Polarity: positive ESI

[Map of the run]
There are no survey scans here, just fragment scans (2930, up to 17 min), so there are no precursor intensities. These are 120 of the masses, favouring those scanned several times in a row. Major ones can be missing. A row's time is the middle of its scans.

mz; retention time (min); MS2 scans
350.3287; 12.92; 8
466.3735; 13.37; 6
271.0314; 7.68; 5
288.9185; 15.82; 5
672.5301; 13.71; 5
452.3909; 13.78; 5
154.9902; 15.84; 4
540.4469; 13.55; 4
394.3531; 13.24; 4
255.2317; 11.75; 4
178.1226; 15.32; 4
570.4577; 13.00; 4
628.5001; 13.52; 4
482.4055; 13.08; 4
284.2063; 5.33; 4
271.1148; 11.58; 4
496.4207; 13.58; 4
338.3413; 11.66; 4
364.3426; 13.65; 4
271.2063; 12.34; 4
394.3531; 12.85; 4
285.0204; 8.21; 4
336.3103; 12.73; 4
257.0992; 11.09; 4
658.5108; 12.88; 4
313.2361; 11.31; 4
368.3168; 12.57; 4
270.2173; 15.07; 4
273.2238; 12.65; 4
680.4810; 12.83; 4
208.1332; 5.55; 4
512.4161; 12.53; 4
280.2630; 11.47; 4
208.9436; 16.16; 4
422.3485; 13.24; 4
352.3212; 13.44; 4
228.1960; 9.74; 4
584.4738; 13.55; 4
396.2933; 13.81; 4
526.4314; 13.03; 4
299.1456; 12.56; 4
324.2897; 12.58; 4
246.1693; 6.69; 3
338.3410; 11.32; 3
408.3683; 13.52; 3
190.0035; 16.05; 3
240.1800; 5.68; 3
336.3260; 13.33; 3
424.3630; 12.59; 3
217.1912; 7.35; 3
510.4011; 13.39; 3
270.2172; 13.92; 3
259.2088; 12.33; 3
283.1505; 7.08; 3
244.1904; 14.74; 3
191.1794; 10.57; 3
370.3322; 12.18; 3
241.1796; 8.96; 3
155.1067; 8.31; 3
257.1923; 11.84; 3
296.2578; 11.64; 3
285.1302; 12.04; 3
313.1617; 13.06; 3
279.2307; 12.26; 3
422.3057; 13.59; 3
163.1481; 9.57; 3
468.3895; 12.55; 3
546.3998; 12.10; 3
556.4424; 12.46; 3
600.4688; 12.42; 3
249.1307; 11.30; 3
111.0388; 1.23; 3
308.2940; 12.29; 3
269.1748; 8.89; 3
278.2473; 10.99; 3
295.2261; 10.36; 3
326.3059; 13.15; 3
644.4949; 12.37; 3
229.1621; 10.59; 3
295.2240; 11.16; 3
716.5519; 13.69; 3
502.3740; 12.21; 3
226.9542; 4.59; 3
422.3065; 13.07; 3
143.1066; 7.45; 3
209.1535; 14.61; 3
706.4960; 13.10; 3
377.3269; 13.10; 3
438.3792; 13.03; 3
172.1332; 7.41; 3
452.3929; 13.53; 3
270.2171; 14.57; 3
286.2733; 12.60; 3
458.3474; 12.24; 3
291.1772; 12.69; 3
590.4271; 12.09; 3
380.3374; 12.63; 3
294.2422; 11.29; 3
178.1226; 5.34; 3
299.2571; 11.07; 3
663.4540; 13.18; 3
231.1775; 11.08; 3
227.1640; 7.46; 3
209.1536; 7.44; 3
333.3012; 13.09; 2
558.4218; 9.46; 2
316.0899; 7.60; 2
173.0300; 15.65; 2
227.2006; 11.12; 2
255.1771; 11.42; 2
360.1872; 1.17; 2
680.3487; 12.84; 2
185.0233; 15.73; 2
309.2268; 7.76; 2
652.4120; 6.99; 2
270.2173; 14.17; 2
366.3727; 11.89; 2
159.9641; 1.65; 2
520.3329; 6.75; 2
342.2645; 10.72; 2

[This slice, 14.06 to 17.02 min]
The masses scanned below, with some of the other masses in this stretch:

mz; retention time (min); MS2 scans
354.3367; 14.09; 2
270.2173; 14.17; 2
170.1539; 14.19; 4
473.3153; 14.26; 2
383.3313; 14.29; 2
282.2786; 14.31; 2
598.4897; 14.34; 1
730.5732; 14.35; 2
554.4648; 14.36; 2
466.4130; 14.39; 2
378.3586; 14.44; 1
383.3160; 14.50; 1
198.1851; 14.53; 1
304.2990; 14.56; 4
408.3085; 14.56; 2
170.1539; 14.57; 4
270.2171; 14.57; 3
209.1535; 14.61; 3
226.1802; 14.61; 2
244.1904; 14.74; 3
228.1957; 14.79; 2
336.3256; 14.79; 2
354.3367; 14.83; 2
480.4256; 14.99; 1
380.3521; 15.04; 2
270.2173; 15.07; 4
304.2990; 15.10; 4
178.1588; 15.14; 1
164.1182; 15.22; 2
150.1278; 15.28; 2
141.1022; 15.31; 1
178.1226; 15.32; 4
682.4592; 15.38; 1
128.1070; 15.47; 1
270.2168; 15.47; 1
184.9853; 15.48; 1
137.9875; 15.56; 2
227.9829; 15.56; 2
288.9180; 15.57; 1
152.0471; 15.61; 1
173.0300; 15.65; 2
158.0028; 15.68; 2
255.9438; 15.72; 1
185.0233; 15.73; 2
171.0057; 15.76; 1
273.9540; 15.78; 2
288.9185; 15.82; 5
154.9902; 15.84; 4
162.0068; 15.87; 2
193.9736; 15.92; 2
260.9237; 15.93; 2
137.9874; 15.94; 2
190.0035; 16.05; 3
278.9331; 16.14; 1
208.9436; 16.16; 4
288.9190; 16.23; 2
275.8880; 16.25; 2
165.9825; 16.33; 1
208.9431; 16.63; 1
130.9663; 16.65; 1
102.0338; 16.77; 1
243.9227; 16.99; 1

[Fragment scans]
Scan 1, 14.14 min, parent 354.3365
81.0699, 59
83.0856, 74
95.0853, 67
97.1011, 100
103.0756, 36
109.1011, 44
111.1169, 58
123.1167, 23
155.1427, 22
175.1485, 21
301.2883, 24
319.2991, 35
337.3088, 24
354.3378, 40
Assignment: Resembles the [M+H]+ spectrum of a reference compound (NCCCCCCCCCCCCCCCC(=O)C1CCCCC1, m/z 338.3417); the precursor differs by +O. Ion C22H44NO2+, neutral C22H43NO2. The formula is firmer than the structure.
Fragment ions: m/z 81.0699 C6H9+; m/z 83.0856 C6H11+; m/z 95.0853 C7H11+; m/z 97.1011 C7H13+; m/z 109.1011 C8H13+; m/z 111.1169 C8H15+; m/z 123.1167 C9H15+; m/z 319.2991 C22H39O+ (H2O + NH3 lost); m/z 337.3088 C22H41O2+ (NH3 lost); m/z 354.3378 C22H44NO2+ (precursor)

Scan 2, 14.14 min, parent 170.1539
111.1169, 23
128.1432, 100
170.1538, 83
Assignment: C10H20NO+; most likely C10H19NO as [M+H]+. No structure assigned.
Fragment ions: m/z 111.1169 C8H15+ (C2H5NO lost); m/z 128.1432 C8H18N+ (C2H2O lost); m/z 170.1538 C10H20NO+ (precursor)
Structure candidates for C10H19NO [M+H]+, most likely first: 1-(azonan-1-yl)ethanone, CC(=O)N1CCCCCCCC1 0.37; other 0.63

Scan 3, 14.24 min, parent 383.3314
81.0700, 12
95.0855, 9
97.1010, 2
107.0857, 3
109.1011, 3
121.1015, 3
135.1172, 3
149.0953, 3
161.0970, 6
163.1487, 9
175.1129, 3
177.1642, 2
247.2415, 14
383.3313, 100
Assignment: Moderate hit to Cholest-4,6-Dien-3-One, CC(C)CCCC(C)C1CCC2C3C=CC4=CC(=O)CCC4(C)C3CCC12C; C27H42O as [M+H]+. The formula is firmer than the structure. Could also be CC(C)CCCC(C)C1CCC2C3=CC=C4CC(=O)CCC4(C)C3CCC21C. Compound class: Lipids and lipid-like molecules > Steroids and steroid derivatives.
Fragment ions: m/z 81.0700 C6H9+; m/z 95.0855 C7H11+; m/z 107.0857 C8H11+; m/z 109.1011 C8H13+; m/z 121.1015 C9H13+; m/z 135.1172 C10H15+; m/z 149.0953 C10H13O+; m/z 161.0970 C11H13O+; m/z 163.1487 C12H19+; m/z 177.1642 C13H21+; m/z 247.2415 C18H31+; m/z 383.3313 C27H43O+ (precursor)

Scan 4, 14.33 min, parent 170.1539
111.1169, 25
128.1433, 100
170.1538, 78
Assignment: C10H20NO+; most likely C10H19NO as [M+H]+. No structure assigned.
Fragment ions: m/z 111.1169 C8H15+ (C2H5NO lost); m/z 128.1433 C8H18N+ (C2H2O lost); m/z 170.1538 C10H20NO+ (precursor)

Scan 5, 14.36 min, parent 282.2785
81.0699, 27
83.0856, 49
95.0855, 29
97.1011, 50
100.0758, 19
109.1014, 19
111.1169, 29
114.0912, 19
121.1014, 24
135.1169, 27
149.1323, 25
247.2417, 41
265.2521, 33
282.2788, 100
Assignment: FA 18:1 amide, C18H35NO, [M+H]+ (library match). Belongs to fatty acid amide.
Fragment ions: m/z 81.0699 C6H9+; m/z 83.0856 C6H11+; m/z 95.0855 C7H11+; m/z 97.1011 C7H13+; m/z 100.0758 C5H10NO+; m/z 109.1014 C8H13+; m/z 111.1169 C8H15+; m/z 114.0912 C6H12NO+; m/z 121.1014 C9H13+; m/z 135.1169 C10H15+; m/z 149.1323 C11H17+; m/z 247.2417 C18H31+ (H2O + NH3 lost); m/z 265.2521 C18H33O+ (NH3 lost); m/z 282.2788 C18H36NO+ (precursor)

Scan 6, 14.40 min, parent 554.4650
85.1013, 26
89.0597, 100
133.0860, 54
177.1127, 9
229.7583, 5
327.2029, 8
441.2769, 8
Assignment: C29H64NO8+; most likely C29H60O8 as [M+NH4]+. No structure assigned.
Fragment ions: m/z 85.1013 C6H13+; m/z 327.2029 C14H31O8+
Structure candidates for C29H60O8 [M+NH4]+, most likely first: CCCCCCCCCCCCCCCOCCOCCOCCOCCOCCOCCOCCO 0.41; CC(C)CCCC(C)CCCC(C)CCOCCOCCOCCOCCOCCOCCOCCO 0.04; other 0.55

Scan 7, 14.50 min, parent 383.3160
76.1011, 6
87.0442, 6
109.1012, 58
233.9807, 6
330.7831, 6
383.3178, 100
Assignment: Tentative composition C23H43O4+.
Fragment ions: m/z 87.0442 C4H7O2+; m/z 109.1012 C8H13+; m/z 383.3178 C23H43O4+ (precursor)
Structure candidates for C23H42O4 [M+H]+, most likely first: CCCCCCOC(=O)C1CCC(C(=O)OCCCCC(C)C)C(CC)C1 0.14; CCC1(C(=O)O)CCCCC1(CCCCCCCCCCC(C)C)C(=O)O 0.03; 1-O-heptyl 4-O-hexyl 2-ethylcyclohexane-1,4-dicarboxylate, CCCCCCCOC(=O)C1CCC(C(=O)OCCCCCC)CC1CC 0.03; other 0.80

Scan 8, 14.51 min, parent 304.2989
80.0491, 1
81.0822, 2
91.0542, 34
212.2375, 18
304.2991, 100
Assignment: Composition C21H38N+; not identified further. Likely class: Benzene and substituted derivatives.
Fragment ions: m/z 80.0491 C5H6N+; m/z 91.0542 C7H7+; m/z 212.2375 C14H30N+ (C7H8 lost); m/z 304.2991 C21H38N+ (precursor)

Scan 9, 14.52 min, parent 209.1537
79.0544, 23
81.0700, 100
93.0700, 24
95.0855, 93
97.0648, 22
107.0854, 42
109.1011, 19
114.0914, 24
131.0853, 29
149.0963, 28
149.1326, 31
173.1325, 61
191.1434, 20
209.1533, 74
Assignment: Composition C13H21O2+; not identified further.
Fragment ions: m/z 79.0544 C6H7+; m/z 81.0700 C6H9+; m/z 93.0700 C7H9+; m/z 95.0855 C7H11+; m/z 97.0648 C6H9O+; m/z 107.0854 C8H11+; m/z 109.1011 C8H13+; m/z 131.0853 C10H11+; m/z 149.0963 C10H13O+ (C3H8O lost); m/z 149.1326 C11H17+ (C2H4O2 lost); m/z 173.1325 C13H17+ (2 H2O lost); m/z 191.1434 C13H19O+ (H2O lost); m/z 209.1533 C13H21O2+ (precursor)

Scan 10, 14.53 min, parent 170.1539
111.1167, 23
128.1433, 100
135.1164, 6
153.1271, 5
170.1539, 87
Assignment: Composition C10H20NO+; not identified further.
Fragment ions: m/z 111.1167 C8H15+ (C2H5NO lost); m/z 128.1433 C8H18N+ (C2H2O lost); m/z 135.1164 C10H15+ (H2O + NH3 lost); m/z 153.1271 C10H17O+ (NH3 lost); m/z 170.1539 C10H20NO+ (precursor)

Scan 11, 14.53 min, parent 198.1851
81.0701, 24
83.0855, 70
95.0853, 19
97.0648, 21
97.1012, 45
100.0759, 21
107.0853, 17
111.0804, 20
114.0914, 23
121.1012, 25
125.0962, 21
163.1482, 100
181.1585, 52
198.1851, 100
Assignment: Level 3: related to the [M+H-H2O]+ ion of 3-hydroxylauric acid, CCCCCCCCCC(O)CC(=O)O, with +HN -O (-0.9840 Da). That gives C12H24NO+. Probably O replaced by NH (such as acid to amide); the site is not known. The scaffold is a hypothesis.
Fragment ions: m/z 81.0701 C6H9+; m/z 83.0855 C6H11+; m/z 95.0853 C7H11+; m/z 97.0648 C6H9O+; m/z 97.1012 C7H13+; m/z 100.0759 C5H10NO+ (C7H14 lost); m/z 107.0853 C8H11+; m/z 111.0804 C7H11O+ (C5H13N lost); m/z 114.0914 C6H12NO+ (C6H12 lost); m/z 121.1012 C9H13+; m/z 125.0962 C8H13O+ (C4H11N lost); m/z 163.1482 C12H19+ (H2O + NH3 lost); m/z 181.1585 C12H21O+ (NH3 lost); m/z 198.1851 C12H24NO+ (precursor)

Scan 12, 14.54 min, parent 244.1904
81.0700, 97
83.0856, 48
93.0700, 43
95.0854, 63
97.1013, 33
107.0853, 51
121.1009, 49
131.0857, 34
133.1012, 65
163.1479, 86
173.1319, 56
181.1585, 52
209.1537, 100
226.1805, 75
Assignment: Composition C13H26NO3+; not identified further.
Fragment ions: m/z 81.0700 C6H9+; m/z 83.0856 C6H11+; m/z 93.0700 C7H9+; m/z 95.0854 C7H11+; m/z 97.1013 C7H13+; m/z 107.0853 C8H11+; m/z 121.1009 C9H13+; m/z 131.0857 C10H11+; m/z 133.1012 C10H13+; m/z 163.1479 C12H19+; m/z 173.1319 C13H17+; m/z 181.1585 C12H21O+ (CH5NO2 lost); m/z 209.1537 C13H21O2+ (H2O + NH3 lost); m/z 226.1805 C13H24NO2+ (H2O lost)
Structure candidates for C13H25NO3 [M+H]+, most likely first: 13-amino-13-oxotridecanoic acid, NC(=O)CCCCCCCCCCCC(=O)O (in silico) 0.13; other 0.87

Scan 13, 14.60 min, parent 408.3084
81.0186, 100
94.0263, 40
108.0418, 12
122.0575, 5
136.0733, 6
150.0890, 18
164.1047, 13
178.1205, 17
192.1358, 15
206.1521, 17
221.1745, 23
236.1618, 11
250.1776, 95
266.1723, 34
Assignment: Tentative formulas, best first: C22H43NNaO4+, score 0.09.

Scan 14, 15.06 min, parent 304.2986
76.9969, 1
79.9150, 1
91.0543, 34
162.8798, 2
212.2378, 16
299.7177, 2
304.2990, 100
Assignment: Tentative composition C21H38N+. Likely class: Benzene and substituted derivatives.
Fragment ions: m/z 91.0543 C7H7+; m/z 212.2378 C14H30N+ (C7H8 lost); m/z 304.2990 C21H38N+ (precursor)

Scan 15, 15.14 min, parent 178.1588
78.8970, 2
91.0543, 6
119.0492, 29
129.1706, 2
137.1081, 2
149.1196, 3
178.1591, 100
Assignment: Tentative composition C12H20N+.

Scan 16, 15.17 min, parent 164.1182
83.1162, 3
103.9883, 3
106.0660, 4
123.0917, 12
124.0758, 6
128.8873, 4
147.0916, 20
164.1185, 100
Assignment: Composition C9H14N3+; not identified further. A better scan would help confirm this.
Fragment ions: m/z 106.0660 C7H8N+ (C2H6N2 lost); m/z 123.0917 C7H11N2+ (C2H3N lost); m/z 147.0916 C9H11N2+ (NH3 lost); m/z 164.1185 C9H14N3+ (precursor)

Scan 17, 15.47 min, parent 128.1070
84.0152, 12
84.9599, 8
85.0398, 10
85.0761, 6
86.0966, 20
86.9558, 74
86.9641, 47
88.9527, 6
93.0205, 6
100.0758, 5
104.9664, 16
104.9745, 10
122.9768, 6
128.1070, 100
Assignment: C7H14NO+; most likely C7H13NO as [M+H]+. No structure assigned. Much of the strong signal is not assigned to this ion.

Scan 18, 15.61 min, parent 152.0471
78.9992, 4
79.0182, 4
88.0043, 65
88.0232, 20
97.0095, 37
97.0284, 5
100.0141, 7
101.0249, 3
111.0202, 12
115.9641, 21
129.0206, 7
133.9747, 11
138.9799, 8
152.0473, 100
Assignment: Small ions: 97.0284 C5H5O2+, 79.0182 C5H3O+.

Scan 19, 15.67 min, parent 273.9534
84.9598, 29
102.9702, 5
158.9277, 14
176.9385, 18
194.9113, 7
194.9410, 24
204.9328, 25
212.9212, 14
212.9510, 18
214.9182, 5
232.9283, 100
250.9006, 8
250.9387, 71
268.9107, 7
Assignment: Likely inorganic or metal-containing ion.

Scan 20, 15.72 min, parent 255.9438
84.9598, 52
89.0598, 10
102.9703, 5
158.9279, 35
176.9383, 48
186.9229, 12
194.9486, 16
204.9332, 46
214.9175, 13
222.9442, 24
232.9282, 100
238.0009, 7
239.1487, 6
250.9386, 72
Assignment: Likely inorganic or metal-containing ion.

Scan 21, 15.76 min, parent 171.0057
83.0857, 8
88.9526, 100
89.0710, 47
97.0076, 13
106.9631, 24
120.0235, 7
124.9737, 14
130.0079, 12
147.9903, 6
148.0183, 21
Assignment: No confident match or formula.

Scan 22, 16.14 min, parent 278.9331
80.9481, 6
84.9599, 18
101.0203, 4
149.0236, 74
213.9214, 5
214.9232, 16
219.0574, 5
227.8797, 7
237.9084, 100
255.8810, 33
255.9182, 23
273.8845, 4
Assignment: Likely inorganic or metal-containing ion.

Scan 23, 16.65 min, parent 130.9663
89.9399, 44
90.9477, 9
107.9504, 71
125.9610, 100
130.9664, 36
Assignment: Likely inorganic or metal-containing ion.

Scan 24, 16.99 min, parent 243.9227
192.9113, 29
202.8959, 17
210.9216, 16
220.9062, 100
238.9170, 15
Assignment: Likely inorganic or metal-containing ion.

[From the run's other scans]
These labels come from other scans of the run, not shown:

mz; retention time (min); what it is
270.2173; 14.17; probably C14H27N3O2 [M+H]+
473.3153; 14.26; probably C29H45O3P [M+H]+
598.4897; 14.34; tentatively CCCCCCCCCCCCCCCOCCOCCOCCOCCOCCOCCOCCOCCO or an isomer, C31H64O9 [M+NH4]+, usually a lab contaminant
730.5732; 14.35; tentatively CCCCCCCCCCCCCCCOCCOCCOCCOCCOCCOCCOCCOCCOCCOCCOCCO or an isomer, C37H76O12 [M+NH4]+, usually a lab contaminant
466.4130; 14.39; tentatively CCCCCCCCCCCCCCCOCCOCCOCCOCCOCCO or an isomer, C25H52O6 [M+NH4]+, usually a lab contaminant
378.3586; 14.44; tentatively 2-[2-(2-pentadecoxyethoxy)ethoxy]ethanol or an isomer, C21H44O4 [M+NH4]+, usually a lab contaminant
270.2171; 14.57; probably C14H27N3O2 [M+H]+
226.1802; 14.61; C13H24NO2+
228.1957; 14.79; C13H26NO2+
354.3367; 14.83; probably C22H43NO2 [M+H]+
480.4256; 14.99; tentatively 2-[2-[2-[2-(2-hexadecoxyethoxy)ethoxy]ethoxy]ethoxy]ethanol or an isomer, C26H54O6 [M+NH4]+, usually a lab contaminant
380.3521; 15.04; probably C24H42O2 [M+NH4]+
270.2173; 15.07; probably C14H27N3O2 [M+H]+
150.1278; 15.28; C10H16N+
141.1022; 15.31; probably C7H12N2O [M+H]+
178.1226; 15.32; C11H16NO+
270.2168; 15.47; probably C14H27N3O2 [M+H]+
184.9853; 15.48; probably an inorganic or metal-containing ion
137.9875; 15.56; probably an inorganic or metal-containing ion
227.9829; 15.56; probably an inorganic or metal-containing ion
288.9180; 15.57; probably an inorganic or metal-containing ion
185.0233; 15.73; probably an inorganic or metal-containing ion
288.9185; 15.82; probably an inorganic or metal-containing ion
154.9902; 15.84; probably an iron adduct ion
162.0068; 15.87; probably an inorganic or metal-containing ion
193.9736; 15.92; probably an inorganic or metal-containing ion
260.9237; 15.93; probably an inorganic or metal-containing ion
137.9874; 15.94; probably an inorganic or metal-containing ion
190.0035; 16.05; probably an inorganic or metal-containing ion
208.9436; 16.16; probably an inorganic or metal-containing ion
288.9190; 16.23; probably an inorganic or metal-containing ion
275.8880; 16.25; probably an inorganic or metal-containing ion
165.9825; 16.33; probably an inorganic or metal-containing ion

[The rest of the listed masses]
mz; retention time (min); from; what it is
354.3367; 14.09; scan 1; probably C22H43NO2 [M+H]+
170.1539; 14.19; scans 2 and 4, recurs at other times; probably C10H19NO [M+H]+ (perhaps background, or a peak's tail)
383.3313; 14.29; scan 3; tentatively Cholest-4,6-Dien-3-One or an isomer, C27H42O [M+H]+
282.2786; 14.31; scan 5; putatively FA 18:1 amide, C18H35NO [M+H]+, usually a lab contaminant
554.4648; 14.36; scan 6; probably C29H60O8 [M+NH4]+, in a PEG-type series, so probably a contaminant
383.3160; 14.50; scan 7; tentatively C23H43O4+
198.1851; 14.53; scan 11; C12H24NO+
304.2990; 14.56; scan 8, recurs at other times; C21H38N+ (perhaps background, or a peak's tail)
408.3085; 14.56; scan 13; unassigned
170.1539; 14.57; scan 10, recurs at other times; C10H20NO+ (perhaps background, or a peak's tail)
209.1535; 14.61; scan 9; C13H21O2+
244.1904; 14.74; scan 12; C13H26NO3+
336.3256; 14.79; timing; probably [M+H-H2O]+ of the molecule that gives 354.3367 (C22H43NO2)
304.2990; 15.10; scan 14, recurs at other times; tentatively C21H38N+ (perhaps background, or a peak's tail)
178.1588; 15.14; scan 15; tentatively C12H20N+
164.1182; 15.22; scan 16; probably C9H14N3+
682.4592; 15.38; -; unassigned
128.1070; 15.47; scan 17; probably C7H13NO [M+H]+ (the spectrum may be mixed)
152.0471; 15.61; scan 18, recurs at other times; unassigned (perhaps background, or a peak's tail)
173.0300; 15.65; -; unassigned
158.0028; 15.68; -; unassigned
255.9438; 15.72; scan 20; probably an inorganic or metal-containing ion
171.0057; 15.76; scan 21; unassigned
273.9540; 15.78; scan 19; probably an inorganic or metal-containing ion
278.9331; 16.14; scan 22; probably an inorganic or metal-containing ion
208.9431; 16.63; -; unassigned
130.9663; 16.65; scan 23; probably an inorganic or metal-containing ion
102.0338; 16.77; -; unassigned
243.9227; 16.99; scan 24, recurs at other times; probably an inorganic or metal-containing ion (perhaps background, or a peak's tail)

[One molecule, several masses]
- At 14.83 min, 2 masses probably come from one molecule, C22H43NO2: 354.3367 [M+H]+ and 336.3256 [M+H-H2O]+.